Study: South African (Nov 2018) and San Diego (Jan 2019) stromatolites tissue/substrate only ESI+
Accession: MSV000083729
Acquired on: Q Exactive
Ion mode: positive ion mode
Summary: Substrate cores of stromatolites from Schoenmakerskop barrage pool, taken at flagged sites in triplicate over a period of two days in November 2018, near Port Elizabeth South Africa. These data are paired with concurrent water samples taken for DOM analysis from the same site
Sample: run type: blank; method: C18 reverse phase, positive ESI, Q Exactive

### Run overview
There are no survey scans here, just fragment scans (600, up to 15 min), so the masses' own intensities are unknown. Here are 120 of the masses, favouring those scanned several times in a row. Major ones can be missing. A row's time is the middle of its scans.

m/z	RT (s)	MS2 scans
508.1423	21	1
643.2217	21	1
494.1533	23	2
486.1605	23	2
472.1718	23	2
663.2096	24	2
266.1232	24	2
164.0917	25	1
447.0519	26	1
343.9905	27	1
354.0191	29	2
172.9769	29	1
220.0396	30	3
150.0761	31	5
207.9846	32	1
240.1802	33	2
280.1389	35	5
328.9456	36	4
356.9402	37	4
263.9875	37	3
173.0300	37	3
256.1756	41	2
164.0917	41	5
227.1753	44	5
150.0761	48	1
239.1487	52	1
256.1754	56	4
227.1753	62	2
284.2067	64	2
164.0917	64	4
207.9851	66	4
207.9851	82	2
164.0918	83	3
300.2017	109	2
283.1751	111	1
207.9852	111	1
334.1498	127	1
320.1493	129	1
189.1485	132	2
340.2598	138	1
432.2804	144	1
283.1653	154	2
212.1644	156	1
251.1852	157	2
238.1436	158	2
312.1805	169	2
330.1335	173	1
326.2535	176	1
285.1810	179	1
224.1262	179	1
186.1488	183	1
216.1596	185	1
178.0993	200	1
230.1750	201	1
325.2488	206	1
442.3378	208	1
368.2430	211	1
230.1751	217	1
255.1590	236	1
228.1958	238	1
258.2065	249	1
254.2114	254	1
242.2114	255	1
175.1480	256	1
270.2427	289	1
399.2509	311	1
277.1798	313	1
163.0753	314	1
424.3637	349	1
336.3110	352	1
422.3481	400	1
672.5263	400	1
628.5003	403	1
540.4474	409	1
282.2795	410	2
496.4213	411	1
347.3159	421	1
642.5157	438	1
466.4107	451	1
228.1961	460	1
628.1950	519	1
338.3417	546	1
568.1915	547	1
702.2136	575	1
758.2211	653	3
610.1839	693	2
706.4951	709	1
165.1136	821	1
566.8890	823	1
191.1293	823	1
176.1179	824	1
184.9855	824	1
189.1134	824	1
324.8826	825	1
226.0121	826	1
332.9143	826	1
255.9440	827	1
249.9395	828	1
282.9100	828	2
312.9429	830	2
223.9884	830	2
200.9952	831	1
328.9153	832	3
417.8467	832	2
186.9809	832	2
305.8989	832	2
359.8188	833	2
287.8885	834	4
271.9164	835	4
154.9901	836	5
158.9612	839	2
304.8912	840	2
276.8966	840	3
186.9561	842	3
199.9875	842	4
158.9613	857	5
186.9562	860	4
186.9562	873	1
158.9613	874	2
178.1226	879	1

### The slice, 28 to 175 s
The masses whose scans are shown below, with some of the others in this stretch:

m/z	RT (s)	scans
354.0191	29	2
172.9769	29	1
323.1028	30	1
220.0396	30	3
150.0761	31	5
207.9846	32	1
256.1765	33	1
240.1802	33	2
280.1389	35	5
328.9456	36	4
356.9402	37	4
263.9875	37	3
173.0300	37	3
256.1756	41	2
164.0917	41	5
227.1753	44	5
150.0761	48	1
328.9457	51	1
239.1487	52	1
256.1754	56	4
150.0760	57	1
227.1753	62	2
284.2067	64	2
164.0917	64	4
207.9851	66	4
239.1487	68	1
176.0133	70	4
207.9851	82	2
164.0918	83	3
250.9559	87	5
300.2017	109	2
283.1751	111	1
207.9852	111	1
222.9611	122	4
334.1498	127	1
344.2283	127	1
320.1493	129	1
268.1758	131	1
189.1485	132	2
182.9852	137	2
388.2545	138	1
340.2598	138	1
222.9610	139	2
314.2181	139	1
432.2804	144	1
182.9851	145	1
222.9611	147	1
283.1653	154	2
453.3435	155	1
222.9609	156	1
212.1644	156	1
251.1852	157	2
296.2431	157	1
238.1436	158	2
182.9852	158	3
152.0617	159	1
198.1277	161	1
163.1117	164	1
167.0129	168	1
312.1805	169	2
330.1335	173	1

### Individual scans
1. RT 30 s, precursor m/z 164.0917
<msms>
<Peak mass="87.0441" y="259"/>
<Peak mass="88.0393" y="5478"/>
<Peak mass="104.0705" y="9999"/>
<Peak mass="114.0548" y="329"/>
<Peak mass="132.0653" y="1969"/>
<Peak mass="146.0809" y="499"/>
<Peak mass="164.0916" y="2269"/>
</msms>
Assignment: Likely formula C6H13NO4 ([M+H]+, ion C6H14NO4+). Estimated probability 0.97.
Annotated peaks:
- m/z 164.0916 C6H14NO4+ (precursor)
- m/z 146.0809 C6H12NO3+ (loss of H2O)
- m/z 132.0653 C5H10NO3+ (loss of CH4O)
- m/z 104.0705 C4H10NO2+ (loss of C2H4O2)
- m/z 88.0393 C3H6NO2+ (loss of C3H8O2)
Chance of each structure for C6H13NO4 [M+H]+:
- methyl 2-amino-3-hydroxy-4-methoxybutanoate, COCC(O)C(N)C(=O)OC (13%)
- not listed (87%)

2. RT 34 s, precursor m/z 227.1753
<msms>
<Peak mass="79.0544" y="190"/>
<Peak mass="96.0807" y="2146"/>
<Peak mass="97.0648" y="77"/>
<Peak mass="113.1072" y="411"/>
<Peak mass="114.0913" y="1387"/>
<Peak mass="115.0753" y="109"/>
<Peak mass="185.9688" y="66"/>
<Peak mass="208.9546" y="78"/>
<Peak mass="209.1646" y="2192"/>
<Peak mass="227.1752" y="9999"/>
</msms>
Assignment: Ion formula C12H23N2O2+; adduct and structure open. Estimated probability 0.99.
Annotated peaks:
- m/z 227.1752 C12H23N2O2+ (precursor)
- m/z 209.1646 C12H21N2O+ (loss of H2O)
- m/z 115.0753 C6H11O2+ (loss of C6H12N2)
- m/z 114.0913 C6H12NO+ (loss of C6H11NO)
- m/z 113.1072 C6H13N2+ (loss of C6H10O2)
- m/z 96.0807 C6H10N+ (loss of C6H13NO2)
- m/z 79.0544 C6H7+ (loss of C6H16N2O2)

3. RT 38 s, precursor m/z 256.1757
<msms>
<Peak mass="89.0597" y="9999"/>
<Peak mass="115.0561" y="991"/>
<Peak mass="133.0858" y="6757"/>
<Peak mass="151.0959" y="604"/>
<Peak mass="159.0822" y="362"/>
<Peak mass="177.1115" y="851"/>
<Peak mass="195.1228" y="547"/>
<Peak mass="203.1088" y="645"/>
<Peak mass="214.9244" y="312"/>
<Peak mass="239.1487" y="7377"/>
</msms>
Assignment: pentaethylene glycol, OCCOCCOCCOCCOCCO; C10H22O6, [M+NH4]+. No standard was run. Estimated probability 0.90.
Annotated peaks:
- m/z 239.1487 C10H23O6+ (loss of NH3)
- m/z 195.1228 C8H19O5+ (*OCCOCCOCCOCCO)
- m/z 177.1115 C8H17O4+ (*CCOCCOCCOCCO)
- m/z 151.0959 C6H15O4+ (*OCCOCCOCCO)
- m/z 133.0858 C6H13O3+ (*CCOCCOCCO)
- m/z 89.0597 C4H9O2+ (*CCOCCO)
Chance of each structure for C10H22O6 [M+NH4]+:
- pentaethylene glycol, OCCOCCOCCOCCOCCO (90%)
- not listed (10%)

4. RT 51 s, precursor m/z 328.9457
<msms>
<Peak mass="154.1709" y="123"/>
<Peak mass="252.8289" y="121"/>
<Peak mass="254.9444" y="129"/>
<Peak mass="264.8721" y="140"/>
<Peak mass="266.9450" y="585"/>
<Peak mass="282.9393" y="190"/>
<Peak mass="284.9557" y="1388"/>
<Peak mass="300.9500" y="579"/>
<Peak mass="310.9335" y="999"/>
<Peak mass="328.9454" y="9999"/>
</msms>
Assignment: Likely inorganic or metal-containing ion. Estimated probability 0.80.

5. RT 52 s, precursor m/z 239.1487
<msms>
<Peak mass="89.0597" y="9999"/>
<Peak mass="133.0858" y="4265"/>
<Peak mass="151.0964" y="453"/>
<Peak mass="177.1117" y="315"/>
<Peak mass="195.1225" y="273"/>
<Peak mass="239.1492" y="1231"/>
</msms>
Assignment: Ion formula C10H23O6+; adduct and structure open. Estimated probability 1.00.
Annotated peaks:
- m/z 239.1492 C10H23O6+ (precursor)
- m/z 151.0964 C6H15O4+ (loss of C4H8O2)
- m/z 133.0858 C6H13O3+ (loss of C4H10O3)
- m/z 89.0597 C4H9O2+ (loss of C6H14O4)

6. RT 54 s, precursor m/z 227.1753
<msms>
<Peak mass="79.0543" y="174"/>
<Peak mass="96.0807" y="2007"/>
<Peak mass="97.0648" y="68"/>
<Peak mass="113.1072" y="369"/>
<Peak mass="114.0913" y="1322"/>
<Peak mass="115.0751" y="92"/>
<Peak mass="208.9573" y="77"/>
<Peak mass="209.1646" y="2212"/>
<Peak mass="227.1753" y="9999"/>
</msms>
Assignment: Ion formula C12H23N2O2+; adduct and structure open. Estimated probability 0.99.
Annotated peaks:
- m/z 227.1753 C12H23N2O2+ (precursor)
- m/z 209.1646 C12H21N2O+ (loss of H2O)
- m/z 115.0751 C6H11O2+ (loss of C6H12N2)
- m/z 114.0913 C6H12NO+ (loss of C6H11NO)
- m/z 113.1072 C6H13N2+ (loss of C6H10O2)
- m/z 96.0807 C6H10N+ (loss of C6H13NO2)
- m/z 79.0543 C6H7+ (loss of C6H16N2O2)

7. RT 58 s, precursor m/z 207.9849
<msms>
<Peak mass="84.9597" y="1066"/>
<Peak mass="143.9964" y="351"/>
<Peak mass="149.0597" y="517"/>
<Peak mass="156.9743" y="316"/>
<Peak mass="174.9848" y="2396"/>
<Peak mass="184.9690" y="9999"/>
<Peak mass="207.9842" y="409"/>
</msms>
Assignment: Likely inorganic or metal-containing ion. Estimated probability 0.80.

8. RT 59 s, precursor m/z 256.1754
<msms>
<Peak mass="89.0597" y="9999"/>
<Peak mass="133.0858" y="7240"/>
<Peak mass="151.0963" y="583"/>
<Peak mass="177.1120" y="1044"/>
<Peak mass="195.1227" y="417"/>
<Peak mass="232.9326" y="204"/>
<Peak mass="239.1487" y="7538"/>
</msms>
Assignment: pentaethylene glycol, OCCOCCOCCOCCOCCO; C10H22O6, [M+NH4]+. No standard was run. Estimated probability 0.91.
Annotated peaks:
- m/z 239.1487 C10H23O6+ (loss of NH3)
- m/z 195.1227 C8H19O5+ (*OCCOCCOCCOCCO)
- m/z 177.1120 C8H17O4+ (*CCOCCOCCOCCO)
- m/z 151.0963 C6H15O4+ (*OCCOCCOCCO)
- m/z 133.0858 C6H13O3+ (*CCOCCOCCO)
- m/z 89.0597 C4H9O2+ (*CCOCCO)
Chance of each structure for C10H22O6 [M+NH4]+:
- pentaethylene glycol, OCCOCCOCCOCCOCCO (91%)
- not listed (9%)

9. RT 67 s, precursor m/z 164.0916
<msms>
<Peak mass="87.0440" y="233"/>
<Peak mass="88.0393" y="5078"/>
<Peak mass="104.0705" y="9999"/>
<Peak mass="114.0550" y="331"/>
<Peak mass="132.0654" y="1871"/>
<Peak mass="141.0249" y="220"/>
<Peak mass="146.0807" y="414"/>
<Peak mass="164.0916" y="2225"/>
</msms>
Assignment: Likely formula C6H13NO4 ([M+H]+, ion C6H14NO4+). Estimated probability 0.97.
Annotated peaks:
- m/z 164.0916 C6H14NO4+ (precursor)
- m/z 146.0807 C6H12NO3+ (loss of H2O)
- m/z 132.0654 C5H10NO3+ (loss of CH4O)
- m/z 104.0705 C4H10NO2+ (loss of C2H4O2)
- m/z 88.0393 C3H6NO2+ (loss of C3H8O2)
Chance of each structure for C6H13NO4 [M+H]+:
- methyl 2-amino-3-hydroxy-4-methoxybutanoate, COCC(O)C(N)C(=O)OC (13%)
- not listed (87%)

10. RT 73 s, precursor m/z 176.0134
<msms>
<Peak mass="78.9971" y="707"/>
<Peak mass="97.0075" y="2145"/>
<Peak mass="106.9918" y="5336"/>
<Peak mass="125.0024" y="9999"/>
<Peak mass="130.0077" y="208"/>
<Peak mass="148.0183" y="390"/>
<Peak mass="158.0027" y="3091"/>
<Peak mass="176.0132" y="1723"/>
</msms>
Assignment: Precursor loses H2O to 158.0027. Candidate ion formulas, none certain: C4H6N3O3S+ 0.53. If right, neutral C4H5N3O3S, [M+H]+.

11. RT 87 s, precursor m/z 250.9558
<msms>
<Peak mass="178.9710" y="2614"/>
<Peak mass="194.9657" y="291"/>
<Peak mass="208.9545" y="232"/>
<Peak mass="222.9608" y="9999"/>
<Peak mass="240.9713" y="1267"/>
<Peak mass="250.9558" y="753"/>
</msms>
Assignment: Likely inorganic or metal-containing ion. Estimated probability 0.80.

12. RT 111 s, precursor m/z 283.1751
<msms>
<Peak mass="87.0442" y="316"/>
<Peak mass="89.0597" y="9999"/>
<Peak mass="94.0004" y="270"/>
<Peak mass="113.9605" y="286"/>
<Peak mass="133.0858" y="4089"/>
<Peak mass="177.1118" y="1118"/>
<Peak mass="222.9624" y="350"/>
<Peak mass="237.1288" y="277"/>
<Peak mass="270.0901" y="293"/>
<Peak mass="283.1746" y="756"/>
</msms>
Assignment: [M+H]+ of C12H26O7, probably Hexaethylene glycol, OCCOCCOCCOCCOCCOCCO. Estimated probability 0.83.
Annotated peaks:
- m/z 283.1746 C12H27O7+ (precursor)
- m/z 177.1118 C8H17O4+ (*CCOCCOCCOCCO)
- m/z 133.0858 C6H13O3+ (*CCOCCOCCO)
- m/z 89.0597 C4H9O2+ (*CCOCCO)
Chance of each structure for C12H26O7 [M+H]+:
- Hexaethylene glycol, OCCOCCOCCOCCOCCOCCO (83%)
- not listed (17%)

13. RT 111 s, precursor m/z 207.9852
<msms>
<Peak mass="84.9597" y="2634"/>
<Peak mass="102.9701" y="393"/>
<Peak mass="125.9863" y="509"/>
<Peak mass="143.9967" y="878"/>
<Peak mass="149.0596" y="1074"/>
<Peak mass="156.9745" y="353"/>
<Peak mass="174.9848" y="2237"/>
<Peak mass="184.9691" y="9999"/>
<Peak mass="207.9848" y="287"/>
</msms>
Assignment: Likely inorganic or metal-containing ion. Estimated probability 0.80.

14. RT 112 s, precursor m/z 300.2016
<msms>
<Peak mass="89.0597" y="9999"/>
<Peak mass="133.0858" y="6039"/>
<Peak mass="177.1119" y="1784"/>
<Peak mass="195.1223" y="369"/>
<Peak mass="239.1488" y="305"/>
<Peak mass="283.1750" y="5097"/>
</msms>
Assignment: Comes out with scan 12, and together they fit one molecule, C12H26O7, as [M+H]+ there and [M+NH4]+ here. Hexaethylene glycol, OCCOCCOCCOCCOCCOCCO; C12H26O7, [M+NH4]+. No standard was run. Estimated probability 0.95. Class: Organooxygen compounds.
Annotated peaks:
- m/z 283.1750 C12H27O7+ (loss of NH3)
- m/z 133.0858 C6H13O3+ (*CCOCCOCCO)
- m/z 89.0597 C4H9O2+ (*CCOCCO)
Chance of each structure for C12H26O7 [M+NH4]+:
- Hexaethylene glycol, OCCOCCOCCOCCOCCOCCO (95%)
- not listed (5%)

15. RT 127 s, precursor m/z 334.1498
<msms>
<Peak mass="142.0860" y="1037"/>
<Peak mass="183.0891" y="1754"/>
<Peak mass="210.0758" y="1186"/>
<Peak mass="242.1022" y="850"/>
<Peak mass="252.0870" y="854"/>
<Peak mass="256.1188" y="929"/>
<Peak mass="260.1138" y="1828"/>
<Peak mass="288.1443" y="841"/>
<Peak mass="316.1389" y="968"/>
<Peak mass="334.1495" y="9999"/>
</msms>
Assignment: Precursor loses H2O to 316.1389, CH2O2 to 288.1443.

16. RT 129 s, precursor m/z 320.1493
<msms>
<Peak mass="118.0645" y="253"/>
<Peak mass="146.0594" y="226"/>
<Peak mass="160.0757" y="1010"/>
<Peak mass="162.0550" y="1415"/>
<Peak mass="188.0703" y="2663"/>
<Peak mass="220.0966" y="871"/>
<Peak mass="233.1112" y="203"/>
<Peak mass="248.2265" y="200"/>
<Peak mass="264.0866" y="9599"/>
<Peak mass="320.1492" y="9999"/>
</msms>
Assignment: Ion formula probably C17H22NO5+. Estimated probability 0.74.
Annotated peaks:
- m/z 320.1492 C17H22NO5+ (precursor)
- m/z 264.0866 C13H14NO5+ (loss of C4H8)
- m/z 220.0966 C12H14NO3+ (loss of C5H8O2)
- m/z 188.0703 C11H10NO2+ (loss of C6H12O3)
- m/z 162.0550 C9H8NO2+ (loss of C8H14O3)
- m/z 160.0757 C10H10NO+ (loss of C7H12O4)

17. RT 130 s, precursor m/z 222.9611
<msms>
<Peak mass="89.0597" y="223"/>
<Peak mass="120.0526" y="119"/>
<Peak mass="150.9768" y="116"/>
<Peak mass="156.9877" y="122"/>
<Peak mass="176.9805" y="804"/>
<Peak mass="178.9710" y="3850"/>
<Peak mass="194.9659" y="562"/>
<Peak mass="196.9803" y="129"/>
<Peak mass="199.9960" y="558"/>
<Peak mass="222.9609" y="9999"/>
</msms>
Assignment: Likely inorganic or metal-containing ion. Estimated probability 0.80.

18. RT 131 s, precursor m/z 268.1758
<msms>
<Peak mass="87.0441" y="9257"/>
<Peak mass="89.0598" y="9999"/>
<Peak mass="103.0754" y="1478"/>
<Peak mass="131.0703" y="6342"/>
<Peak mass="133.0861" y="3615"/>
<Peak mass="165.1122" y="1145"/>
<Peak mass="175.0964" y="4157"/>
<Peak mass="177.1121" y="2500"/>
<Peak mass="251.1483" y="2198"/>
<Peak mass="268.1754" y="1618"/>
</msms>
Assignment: Ion formula C11H26NO6+; adduct and structure open. Estimated probability 0.98.
Annotated peaks:
- m/z 268.1754 C11H26NO6+ (precursor)
- m/z 251.1483 C11H23O6+ (loss of NH3)
- m/z 177.1121 C8H17O4+ (loss of C3H9NO2)
- m/z 175.0964 C8H15O4+
- m/z 165.1122 C7H17O4+ (loss of C4H9NO2)
- m/z 133.0861 C6H13O3+ (loss of C5H13NO3)
- m/z 131.0703 C6H11O3+
- m/z 103.0754 C5H11O2+ (loss of C6H15NO4)
- m/z 89.0598 C4H9O2+ (loss of C7H17NO4)
- m/z 87.0441 C4H7O2+

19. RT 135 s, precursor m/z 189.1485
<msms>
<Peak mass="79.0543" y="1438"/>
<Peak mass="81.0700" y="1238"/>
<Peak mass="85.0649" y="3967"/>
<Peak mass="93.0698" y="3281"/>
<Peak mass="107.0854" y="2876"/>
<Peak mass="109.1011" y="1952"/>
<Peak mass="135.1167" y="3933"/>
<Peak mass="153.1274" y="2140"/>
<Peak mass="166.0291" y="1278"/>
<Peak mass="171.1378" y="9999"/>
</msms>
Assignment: Ion formula C10H21O3+; adduct and structure open. Estimated probability 1.00.
Annotated peaks:
- m/z 171.1378 C10H19O2+ (loss of H2O)
- m/z 153.1274 C10H17O+ (loss of 2 H2O)
- m/z 135.1167 C10H15+ (loss of 3 H2O)
- m/z 109.1011 C8H13+
- m/z 107.0854 C8H11+
- m/z 93.0698 C7H9+
- m/z 85.0649 C5H9O+ (loss of C5H12O2)
- m/z 81.0700 C6H9+
- m/z 79.0543 C6H7+

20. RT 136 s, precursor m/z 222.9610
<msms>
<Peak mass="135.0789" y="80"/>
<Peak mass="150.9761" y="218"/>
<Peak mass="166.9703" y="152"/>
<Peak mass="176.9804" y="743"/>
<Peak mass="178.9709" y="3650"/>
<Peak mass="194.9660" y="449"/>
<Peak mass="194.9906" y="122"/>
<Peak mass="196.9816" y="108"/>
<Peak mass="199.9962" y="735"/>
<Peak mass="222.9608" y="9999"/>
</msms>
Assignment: Likely inorganic or metal-containing ion. Estimated probability 0.80.

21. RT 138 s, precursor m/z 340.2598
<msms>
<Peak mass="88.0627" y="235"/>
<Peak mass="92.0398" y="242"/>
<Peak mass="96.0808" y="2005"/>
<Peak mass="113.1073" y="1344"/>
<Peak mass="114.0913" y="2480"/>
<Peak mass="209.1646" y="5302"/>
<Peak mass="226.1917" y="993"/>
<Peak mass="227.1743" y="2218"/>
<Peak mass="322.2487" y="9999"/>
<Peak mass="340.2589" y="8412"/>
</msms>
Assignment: [M+H]+ of C18H33N3O3, probably O=C1CCCCCNC(=O)CCCCCNC(=O)CCCCCN1. Estimated probability 0.75.
Annotated peaks:
- m/z 340.2589 C18H34N3O3+ (precursor)
- m/z 322.2487 C18H32N3O2+ (loss of H2O)
- m/z 227.1743 C12H23N2O2+ (loss of C6H11NO)
- m/z 226.1917 C12H24N3O+ (loss of C6H10O2)
- m/z 209.1646 C12H21N2O+ (loss of C6H13NO2)
- m/z 114.0913 C6H12NO+
- m/z 113.1073 C6H13N2+
- m/z 96.0808 C6H10N+
Chance of each structure for C18H33N3O3 [M+H]+:
- O=C1CCCCCNC(=O)CCCCCNC(=O)CCCCCN1 (75%)
- not listed (25%)

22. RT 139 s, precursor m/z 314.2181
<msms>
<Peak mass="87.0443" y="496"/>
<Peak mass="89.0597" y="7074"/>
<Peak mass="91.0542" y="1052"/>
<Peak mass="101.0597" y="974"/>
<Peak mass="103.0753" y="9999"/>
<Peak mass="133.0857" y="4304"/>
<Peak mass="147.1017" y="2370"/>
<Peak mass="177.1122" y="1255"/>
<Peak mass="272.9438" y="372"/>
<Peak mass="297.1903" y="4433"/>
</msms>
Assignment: [M+NH4]+ of C13H28O7, probably hexaethylene glycol monomethyl ether, COCCOCCOCCOCCOCCOCCO. Estimated probability 0.80. Class: Organooxygen compounds.
Annotated peaks:
- m/z 297.1903 C13H29O7+ (loss of NH3)
- m/z 147.1017 C7H15O3+ (*CCOCCOCCOC)
- m/z 133.0857 C6H13O3+
- m/z 103.0753 C5H11O2+ (*CCOCCOC)
- m/z 101.0597 C5H9O2+
- m/z 91.0542 C7H7+
- m/z 89.0597 C4H9O2+
- m/z 87.0443 C4H7O2+
Chance of each structure for C13H28O7 [M+NH4]+:
- hexaethylene glycol monomethyl ether, COCCOCCOCCOCCOCCOCCO (80%)
- not listed (20%)

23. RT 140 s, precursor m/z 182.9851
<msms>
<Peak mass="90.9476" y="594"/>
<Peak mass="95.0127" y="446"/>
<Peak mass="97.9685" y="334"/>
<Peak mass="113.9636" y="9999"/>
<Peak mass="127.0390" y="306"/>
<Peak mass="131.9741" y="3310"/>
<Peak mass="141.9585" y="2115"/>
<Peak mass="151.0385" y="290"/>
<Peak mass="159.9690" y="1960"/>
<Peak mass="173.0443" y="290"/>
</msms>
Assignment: Likely inorganic or metal-containing ion. Estimated probability 0.80.

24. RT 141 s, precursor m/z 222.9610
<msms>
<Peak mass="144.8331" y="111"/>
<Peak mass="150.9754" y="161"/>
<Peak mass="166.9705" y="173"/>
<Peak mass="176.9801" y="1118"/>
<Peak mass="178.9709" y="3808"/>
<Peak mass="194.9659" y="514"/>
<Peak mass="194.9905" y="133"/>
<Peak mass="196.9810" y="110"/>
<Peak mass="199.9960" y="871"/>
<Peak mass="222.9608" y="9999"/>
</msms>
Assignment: Likely inorganic or metal-containing ion. Estimated probability 0.80.

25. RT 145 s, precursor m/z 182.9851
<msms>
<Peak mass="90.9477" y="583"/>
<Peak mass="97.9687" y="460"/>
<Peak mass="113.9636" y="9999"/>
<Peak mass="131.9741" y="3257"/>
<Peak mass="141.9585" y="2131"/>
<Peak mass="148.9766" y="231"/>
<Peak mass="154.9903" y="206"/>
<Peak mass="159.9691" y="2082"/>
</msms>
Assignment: Likely inorganic or metal-containing ion. Estimated probability 0.80.

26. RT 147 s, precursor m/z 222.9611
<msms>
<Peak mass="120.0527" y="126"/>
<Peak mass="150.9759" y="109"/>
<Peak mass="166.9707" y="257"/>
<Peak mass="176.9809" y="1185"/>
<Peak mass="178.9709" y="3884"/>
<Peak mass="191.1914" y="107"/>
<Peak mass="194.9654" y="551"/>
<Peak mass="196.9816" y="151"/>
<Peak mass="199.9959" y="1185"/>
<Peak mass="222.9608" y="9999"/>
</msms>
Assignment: Likely inorganic or metal-containing ion. Estimated probability 0.80.

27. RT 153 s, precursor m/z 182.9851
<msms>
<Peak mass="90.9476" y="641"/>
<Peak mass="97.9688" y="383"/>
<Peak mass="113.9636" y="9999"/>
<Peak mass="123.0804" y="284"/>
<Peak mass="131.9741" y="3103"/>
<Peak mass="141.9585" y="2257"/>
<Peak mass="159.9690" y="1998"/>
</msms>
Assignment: Likely inorganic or metal-containing ion. Estimated probability 0.80.

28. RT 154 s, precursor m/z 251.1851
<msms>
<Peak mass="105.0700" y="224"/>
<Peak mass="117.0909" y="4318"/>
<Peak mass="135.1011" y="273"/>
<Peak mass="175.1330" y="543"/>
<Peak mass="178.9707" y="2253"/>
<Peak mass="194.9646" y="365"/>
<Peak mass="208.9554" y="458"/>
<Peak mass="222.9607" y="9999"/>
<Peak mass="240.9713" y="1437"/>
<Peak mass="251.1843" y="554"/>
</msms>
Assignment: Ion formula C12H27O5+; adduct and structure open. A better scan would help confirm this. Some main peaks are unassigned, so the spectrum may be mixed.

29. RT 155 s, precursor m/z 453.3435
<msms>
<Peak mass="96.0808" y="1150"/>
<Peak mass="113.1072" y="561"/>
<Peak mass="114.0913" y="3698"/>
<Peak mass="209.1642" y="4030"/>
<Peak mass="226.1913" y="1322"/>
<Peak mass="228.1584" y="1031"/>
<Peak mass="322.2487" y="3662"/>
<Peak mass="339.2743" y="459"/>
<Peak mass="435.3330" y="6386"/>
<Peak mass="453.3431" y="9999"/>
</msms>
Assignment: Ion formula C24H45N4O4+; adduct and structure open. Estimated probability 0.99.
Annotated peaks:
- m/z 453.3431 C24H45N4O4+ (precursor)
- m/z 435.3330 C24H43N4O3+ (loss of H2O)
- m/z 339.2743 C18H35N4O2+ (loss of C6H10O2)
- m/z 322.2487 C18H32N3O2+ (loss of C6H13NO2)
- m/z 228.1584 C12H22NO3+
- m/z 226.1913 C12H24N3O+
- m/z 209.1642 C12H21N2O+
- m/z 114.0913 C6H12NO+
- m/z 113.1072 C6H13N2+
- m/z 96.0808 C6H10N+

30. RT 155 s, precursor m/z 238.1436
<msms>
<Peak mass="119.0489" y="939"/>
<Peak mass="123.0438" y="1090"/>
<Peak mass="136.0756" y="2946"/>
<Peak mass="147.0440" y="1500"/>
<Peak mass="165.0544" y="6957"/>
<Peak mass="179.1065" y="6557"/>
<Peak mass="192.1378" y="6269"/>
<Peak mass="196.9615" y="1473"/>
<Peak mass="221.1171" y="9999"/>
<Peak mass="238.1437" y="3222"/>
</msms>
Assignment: Likely formula C13H19NO3 ([M+H]+, ion C13H20NO3+). Estimated probability 0.99. Class: Carboxylic acids and derivatives.
Annotated peaks:
- m/z 238.1437 C13H20NO3+ (precursor)
- m/z 221.1171 C13H17O3+ (loss of NH3)
- m/z 192.1378 C12H18NO+ (loss of CH2O2)
- m/z 179.1065 C11H15O2+ (loss of C2H5NO)
- m/z 165.0544 C9H9O3+ (loss of C4H11N)
- m/z 136.0756 C8H10NO+ (loss of C5H10O2)
- m/z 123.0438 C7H7O2+ (loss of C6H13NO)
- m/z 119.0489 C8H7O+ (loss of C5H13NO2)
Chance of each structure for C13H19NO3 [M+H]+:
- 2-amino-3-[4-(2-methylpropoxy)phenyl]propanoic acid, CC(C)COc1ccc(CC(N)C(=O)O)cc1 (10%)
- not listed (90%)

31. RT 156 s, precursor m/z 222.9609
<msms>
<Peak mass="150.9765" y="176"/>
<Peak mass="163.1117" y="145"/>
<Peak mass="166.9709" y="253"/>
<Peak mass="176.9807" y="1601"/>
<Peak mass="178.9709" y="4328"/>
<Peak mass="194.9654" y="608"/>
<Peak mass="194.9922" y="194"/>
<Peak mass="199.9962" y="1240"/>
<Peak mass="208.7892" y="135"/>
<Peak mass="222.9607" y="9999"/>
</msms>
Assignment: Likely inorganic or metal-containing ion. Estimated probability 0.80.

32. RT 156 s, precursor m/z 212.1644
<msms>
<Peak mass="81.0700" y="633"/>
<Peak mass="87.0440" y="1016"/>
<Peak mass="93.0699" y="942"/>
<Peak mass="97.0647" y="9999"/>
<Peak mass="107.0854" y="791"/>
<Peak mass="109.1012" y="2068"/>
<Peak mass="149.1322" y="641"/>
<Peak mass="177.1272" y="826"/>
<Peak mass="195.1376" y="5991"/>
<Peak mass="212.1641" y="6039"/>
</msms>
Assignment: Ion formula C12H22NO2+; adduct and structure open. Estimated probability 0.99.
Annotated peaks:
- m/z 212.1641 C12H22NO2+ (precursor)
- m/z 195.1376 C12H19O2+ (loss of NH3)
- m/z 177.1272 C12H17O+ (loss of H2O + NH3)
- m/z 149.1322 C11H17+ (loss of CH5NO2)
- m/z 109.1012 C8H13+ (loss of C4H9NO2)
- m/z 107.0854 C8H11+ (loss of C4H11NO2)
- m/z 97.0647 C6H9O+ (loss of C6H13NO)
- m/z 93.0699 C7H9+ (loss of C5H13NO2)
- m/z 87.0440 C4H7O2+ (loss of C8H15N)
- m/z 81.0700 C6H9+ (loss of C6H13NO2)

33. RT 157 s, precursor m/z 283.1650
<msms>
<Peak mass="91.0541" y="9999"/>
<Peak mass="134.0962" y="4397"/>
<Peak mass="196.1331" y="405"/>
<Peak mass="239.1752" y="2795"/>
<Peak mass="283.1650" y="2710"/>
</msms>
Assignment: Likely formula C14H22N2O4 ([M+H]+, ion C14H23N2O4+). Estimated probability 0.98. Class: Benzene and substituted derivatives.
Annotated peaks:
- m/z 283.1650 C14H23N2O4+ (precursor)
- m/z 239.1752 C13H23N2O2+ (loss of CO2)
- m/z 196.1331 C11H18NO2+ (loss of C3H5NO2)
- m/z 134.0962 C9H12N+ (loss of C5H11NO4)
- m/z 91.0541 C7H7+ (loss of C7H16N2O4)
Chance of each structure for C14H22N2O4 [M+H]+:
- benzyl N-[2-[2-(2-aminoethoxy)ethoxy]ethyl]carbamate, NCCOCCOCCNC(=O)OCc1ccccc1 (14%)
- not listed (86%)

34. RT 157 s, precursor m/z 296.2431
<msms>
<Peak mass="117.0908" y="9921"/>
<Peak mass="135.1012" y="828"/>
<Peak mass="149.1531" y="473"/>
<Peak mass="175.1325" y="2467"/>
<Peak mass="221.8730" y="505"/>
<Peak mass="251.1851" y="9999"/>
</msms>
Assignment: Tentatively CCOCC(C)OCC(C)OCC(C)OCC(C)O (C14H30O5, [M+NH4]+). Estimated probability 0.62.
Annotated peaks:
- m/z 251.1851 C12H27O5+ (loss of C2H7N)
- m/z 135.1012 C6H15O3+ (loss of C8H19NO2)
- m/z 117.0908 C6H13O2+
Chance of each structure for C14H30O5 [M+NH4]+:
- CCOCC(C)OCC(C)OCC(C)OCC(C)O (62%)
- 2-[2-[2-(2-ethoxypropoxy)propoxy]propoxy]propan-1-ol, CCOC(C)COC(C)COC(C)COC(C)CO (6%)
- not listed (32%)

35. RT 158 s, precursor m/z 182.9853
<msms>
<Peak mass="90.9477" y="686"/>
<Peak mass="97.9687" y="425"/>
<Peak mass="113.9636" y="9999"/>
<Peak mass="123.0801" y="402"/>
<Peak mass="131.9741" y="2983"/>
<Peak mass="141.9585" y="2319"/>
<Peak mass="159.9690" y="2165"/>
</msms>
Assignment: Likely inorganic or metal-containing ion. Estimated probability 0.80.

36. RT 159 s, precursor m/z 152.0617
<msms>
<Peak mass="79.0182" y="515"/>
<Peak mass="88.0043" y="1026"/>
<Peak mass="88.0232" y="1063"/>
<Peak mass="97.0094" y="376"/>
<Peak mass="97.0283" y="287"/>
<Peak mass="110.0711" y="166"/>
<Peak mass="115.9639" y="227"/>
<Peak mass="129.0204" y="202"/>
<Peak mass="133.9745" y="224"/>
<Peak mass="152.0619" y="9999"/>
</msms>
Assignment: Not annotated.

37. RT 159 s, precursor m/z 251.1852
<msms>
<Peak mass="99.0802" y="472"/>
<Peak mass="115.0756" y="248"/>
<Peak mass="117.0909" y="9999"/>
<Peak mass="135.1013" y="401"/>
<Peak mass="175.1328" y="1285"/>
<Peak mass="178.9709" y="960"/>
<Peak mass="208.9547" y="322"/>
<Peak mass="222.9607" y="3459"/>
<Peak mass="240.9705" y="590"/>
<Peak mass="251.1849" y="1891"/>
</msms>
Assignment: Likely formula C12H26O5 ([M+H]+, ion C12H27O5+). Estimated probability 0.96.
Annotated peaks:
- m/z 251.1849 C12H27O5+ (precursor)
- m/z 175.1328 C9H19O3+ (loss of C3H8O2)
- m/z 135.1013 C6H15O3+ (loss of C6H12O2)
- m/z 117.0909 C6H13O2+ (loss of C6H14O3)
- m/z 99.0802 C6H11O+
Chance of each structure for C12H26O5 [M+H]+:
- CC(O)COCC(C)OC(C)COCC(C)O (29%)
- Tetrapropylene glycol, CC(O)COC(C)COC(C)COC(C)CO (18%)
- CC(O)COC(C)COCC(C)OCC(C)O (17%)
- 1-[2-[2-(2-hydroxypropoxy)propoxy]propoxy]propan-2-ol, CC(O)COCC(C)OCC(C)OCC(C)O (9%)
- 3-[3-[3-(3-hydroxypropoxy)propoxy]propoxy]propan-1-ol, OCCCOCCCOCCCOCCCO (9%)
- not listed (18%)

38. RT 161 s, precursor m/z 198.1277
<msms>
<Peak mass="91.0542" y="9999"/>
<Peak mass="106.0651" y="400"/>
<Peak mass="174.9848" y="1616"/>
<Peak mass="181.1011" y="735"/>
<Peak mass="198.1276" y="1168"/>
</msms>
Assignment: Ion formula C14H16N+; adduct and structure open. Estimated probability 1.00.
Annotated peaks:
- m/z 198.1276 C14H16N+ (precursor)
- m/z 181.1011 C14H13+ (loss of NH3)
- m/z 91.0542 C7H7+ (loss of C7H9N)

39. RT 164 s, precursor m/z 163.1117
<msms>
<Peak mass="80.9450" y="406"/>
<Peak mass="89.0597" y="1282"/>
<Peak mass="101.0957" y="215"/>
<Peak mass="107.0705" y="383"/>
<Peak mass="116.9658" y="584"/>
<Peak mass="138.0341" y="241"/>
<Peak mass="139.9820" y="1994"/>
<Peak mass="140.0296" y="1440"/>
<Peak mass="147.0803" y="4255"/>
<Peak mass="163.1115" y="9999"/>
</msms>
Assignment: Ion formula probably C11H15O+.

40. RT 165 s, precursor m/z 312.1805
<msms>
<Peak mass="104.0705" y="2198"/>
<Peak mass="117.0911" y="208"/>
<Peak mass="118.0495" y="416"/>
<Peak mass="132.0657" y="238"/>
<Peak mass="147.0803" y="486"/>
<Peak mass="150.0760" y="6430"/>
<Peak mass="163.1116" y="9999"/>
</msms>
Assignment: Candidate ion formulas, none certain: C16H26NO5+ 0.90. Assuming C16H26NO5+: fragment formulas: 163.1116 C11H15O+, 150.0760 C5H12NO4+, 147.0803 C10H11O+, 118.0495 C4H8NO3+, 104.0705 C4H10NO2+.

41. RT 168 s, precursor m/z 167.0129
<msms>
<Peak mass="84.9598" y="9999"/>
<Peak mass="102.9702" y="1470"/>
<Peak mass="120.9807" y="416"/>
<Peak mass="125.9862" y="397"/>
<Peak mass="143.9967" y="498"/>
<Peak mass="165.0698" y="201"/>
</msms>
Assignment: Probably not a sample metabolite as such: calcium adduct ion, CaC5H7N2O2+. Estimated probability 0.89.

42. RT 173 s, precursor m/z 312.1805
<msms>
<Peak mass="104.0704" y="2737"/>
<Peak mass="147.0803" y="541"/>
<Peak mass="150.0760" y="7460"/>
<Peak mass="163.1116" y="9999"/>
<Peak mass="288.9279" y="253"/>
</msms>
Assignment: Candidate ion formulas, none certain: C16H26NO5+ 0.89. If right, neutral C16H25NO5, [M+H]+. Assuming C16H26NO5+: fragment formulas: 163.1116 C11H15O+, 150.0760 C5H12NO4+, 147.0803 C10H11O+, 104.0704 C4H10NO2+.

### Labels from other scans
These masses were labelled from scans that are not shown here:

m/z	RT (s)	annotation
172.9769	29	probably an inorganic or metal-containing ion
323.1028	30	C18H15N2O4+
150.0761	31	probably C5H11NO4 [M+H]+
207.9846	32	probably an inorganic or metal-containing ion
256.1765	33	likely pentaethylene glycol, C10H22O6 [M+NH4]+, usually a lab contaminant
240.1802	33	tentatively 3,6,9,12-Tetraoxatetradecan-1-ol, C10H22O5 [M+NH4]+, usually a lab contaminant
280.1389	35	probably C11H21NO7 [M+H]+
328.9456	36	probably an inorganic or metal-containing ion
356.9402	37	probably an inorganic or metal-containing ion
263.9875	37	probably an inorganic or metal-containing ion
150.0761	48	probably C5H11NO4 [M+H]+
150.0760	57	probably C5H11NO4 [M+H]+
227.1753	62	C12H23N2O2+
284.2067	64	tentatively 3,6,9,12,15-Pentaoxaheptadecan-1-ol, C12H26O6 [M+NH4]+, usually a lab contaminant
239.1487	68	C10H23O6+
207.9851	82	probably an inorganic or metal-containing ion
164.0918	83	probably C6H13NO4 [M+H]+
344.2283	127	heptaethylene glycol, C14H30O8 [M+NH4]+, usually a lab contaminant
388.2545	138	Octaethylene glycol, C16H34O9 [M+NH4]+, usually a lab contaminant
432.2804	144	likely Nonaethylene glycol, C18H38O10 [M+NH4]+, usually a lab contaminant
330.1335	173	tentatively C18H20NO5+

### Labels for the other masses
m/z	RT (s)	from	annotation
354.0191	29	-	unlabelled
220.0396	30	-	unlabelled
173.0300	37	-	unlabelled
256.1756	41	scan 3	pentaethylene glycol, C10H22O6 [M+NH4]+, usually a lab contaminant
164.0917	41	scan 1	probably C6H13NO4 [M+H]+
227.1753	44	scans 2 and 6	C12H23N2O2+
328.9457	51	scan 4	probably an inorganic or metal-containing ion
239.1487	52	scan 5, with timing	probably [M+H]+ of the molecule that gives 256.1754 (pentaethylene glycol), usually a lab contaminant
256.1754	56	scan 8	pentaethylene glycol, C10H22O6 [M+NH4]+, usually a lab contaminant
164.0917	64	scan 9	probably C6H13NO4 [M+H]+
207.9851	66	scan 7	probably an inorganic or metal-containing ion
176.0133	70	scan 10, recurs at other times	unlabelled (perhaps background, or a peak's tail)
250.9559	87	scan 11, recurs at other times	probably an inorganic or metal-containing ion (perhaps background, or a peak's tail)
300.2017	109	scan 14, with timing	probably [M+NH4]+ of the molecule that gives 283.1751 (likely Hexaethylene glycol), usually a lab contaminant
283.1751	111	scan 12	likely Hexaethylene glycol, C12H26O7 [M+H]+, usually a lab contaminant
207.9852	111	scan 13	probably an inorganic or metal-containing ion
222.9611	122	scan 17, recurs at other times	probably an inorganic or metal-containing ion (perhaps background, or a peak's tail)
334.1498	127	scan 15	unlabelled
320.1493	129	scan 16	tentatively C17H22NO5+
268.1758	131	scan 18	C11H26NO6+
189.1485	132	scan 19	C10H21O3+
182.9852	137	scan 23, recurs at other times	probably an inorganic or metal-containing ion (perhaps background, or a peak's tail)
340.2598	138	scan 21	likely O=C1CCCCCNC(=O)CCCCCNC(=O)CCCCCN1, C18H33N3O3 [M+H]+, usually a lab contaminant
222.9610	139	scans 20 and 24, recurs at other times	probably an inorganic or metal-containing ion (perhaps background, or a peak's tail)
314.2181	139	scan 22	likely hexaethylene glycol monomethyl ether, C13H28O7 [M+NH4]+, usually a lab contaminant
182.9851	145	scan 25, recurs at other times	probably an inorganic or metal-containing ion (perhaps background, or a peak's tail)
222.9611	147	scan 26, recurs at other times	probably an inorganic or metal-containing ion (perhaps background, or a peak's tail)
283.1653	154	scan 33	probably C14H22N2O4 [M+H]+
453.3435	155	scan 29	C24H45N4O4+
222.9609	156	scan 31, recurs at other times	probably an inorganic or metal-containing ion (perhaps background, or a peak's tail)
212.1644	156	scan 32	C12H22NO2+
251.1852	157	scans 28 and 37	probably C12H26O5 [M+H]+
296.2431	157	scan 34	tentatively CCOCC(C)OCC(C)OCC(C)OCC(C)O, C14H30O5 [M+NH4]+, usually a lab contaminant
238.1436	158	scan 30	probably C13H19NO3 [M+H]+
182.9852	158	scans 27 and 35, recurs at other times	probably an inorganic or metal-containing ion (perhaps background, or a peak's tail)
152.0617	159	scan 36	unlabelled
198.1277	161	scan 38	C14H16N+
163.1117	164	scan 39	tentatively C11H15O+
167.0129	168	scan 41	probably a calcium adduct ion
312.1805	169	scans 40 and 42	unlabelled

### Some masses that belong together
- At 56 s, 2 masses probably come from one molecule, pentaethylene glycol (C10H22O6), usually a lab contaminant: 256.1754 [M+NH4]+ and 239.1487 [M+H]+.
- At 111 s, 2 masses probably come from one molecule, likely Hexaethylene glycol (C12H26O7), usually a lab contaminant: 283.1751 [M+H]+ and 300.2017 [M+NH4]+.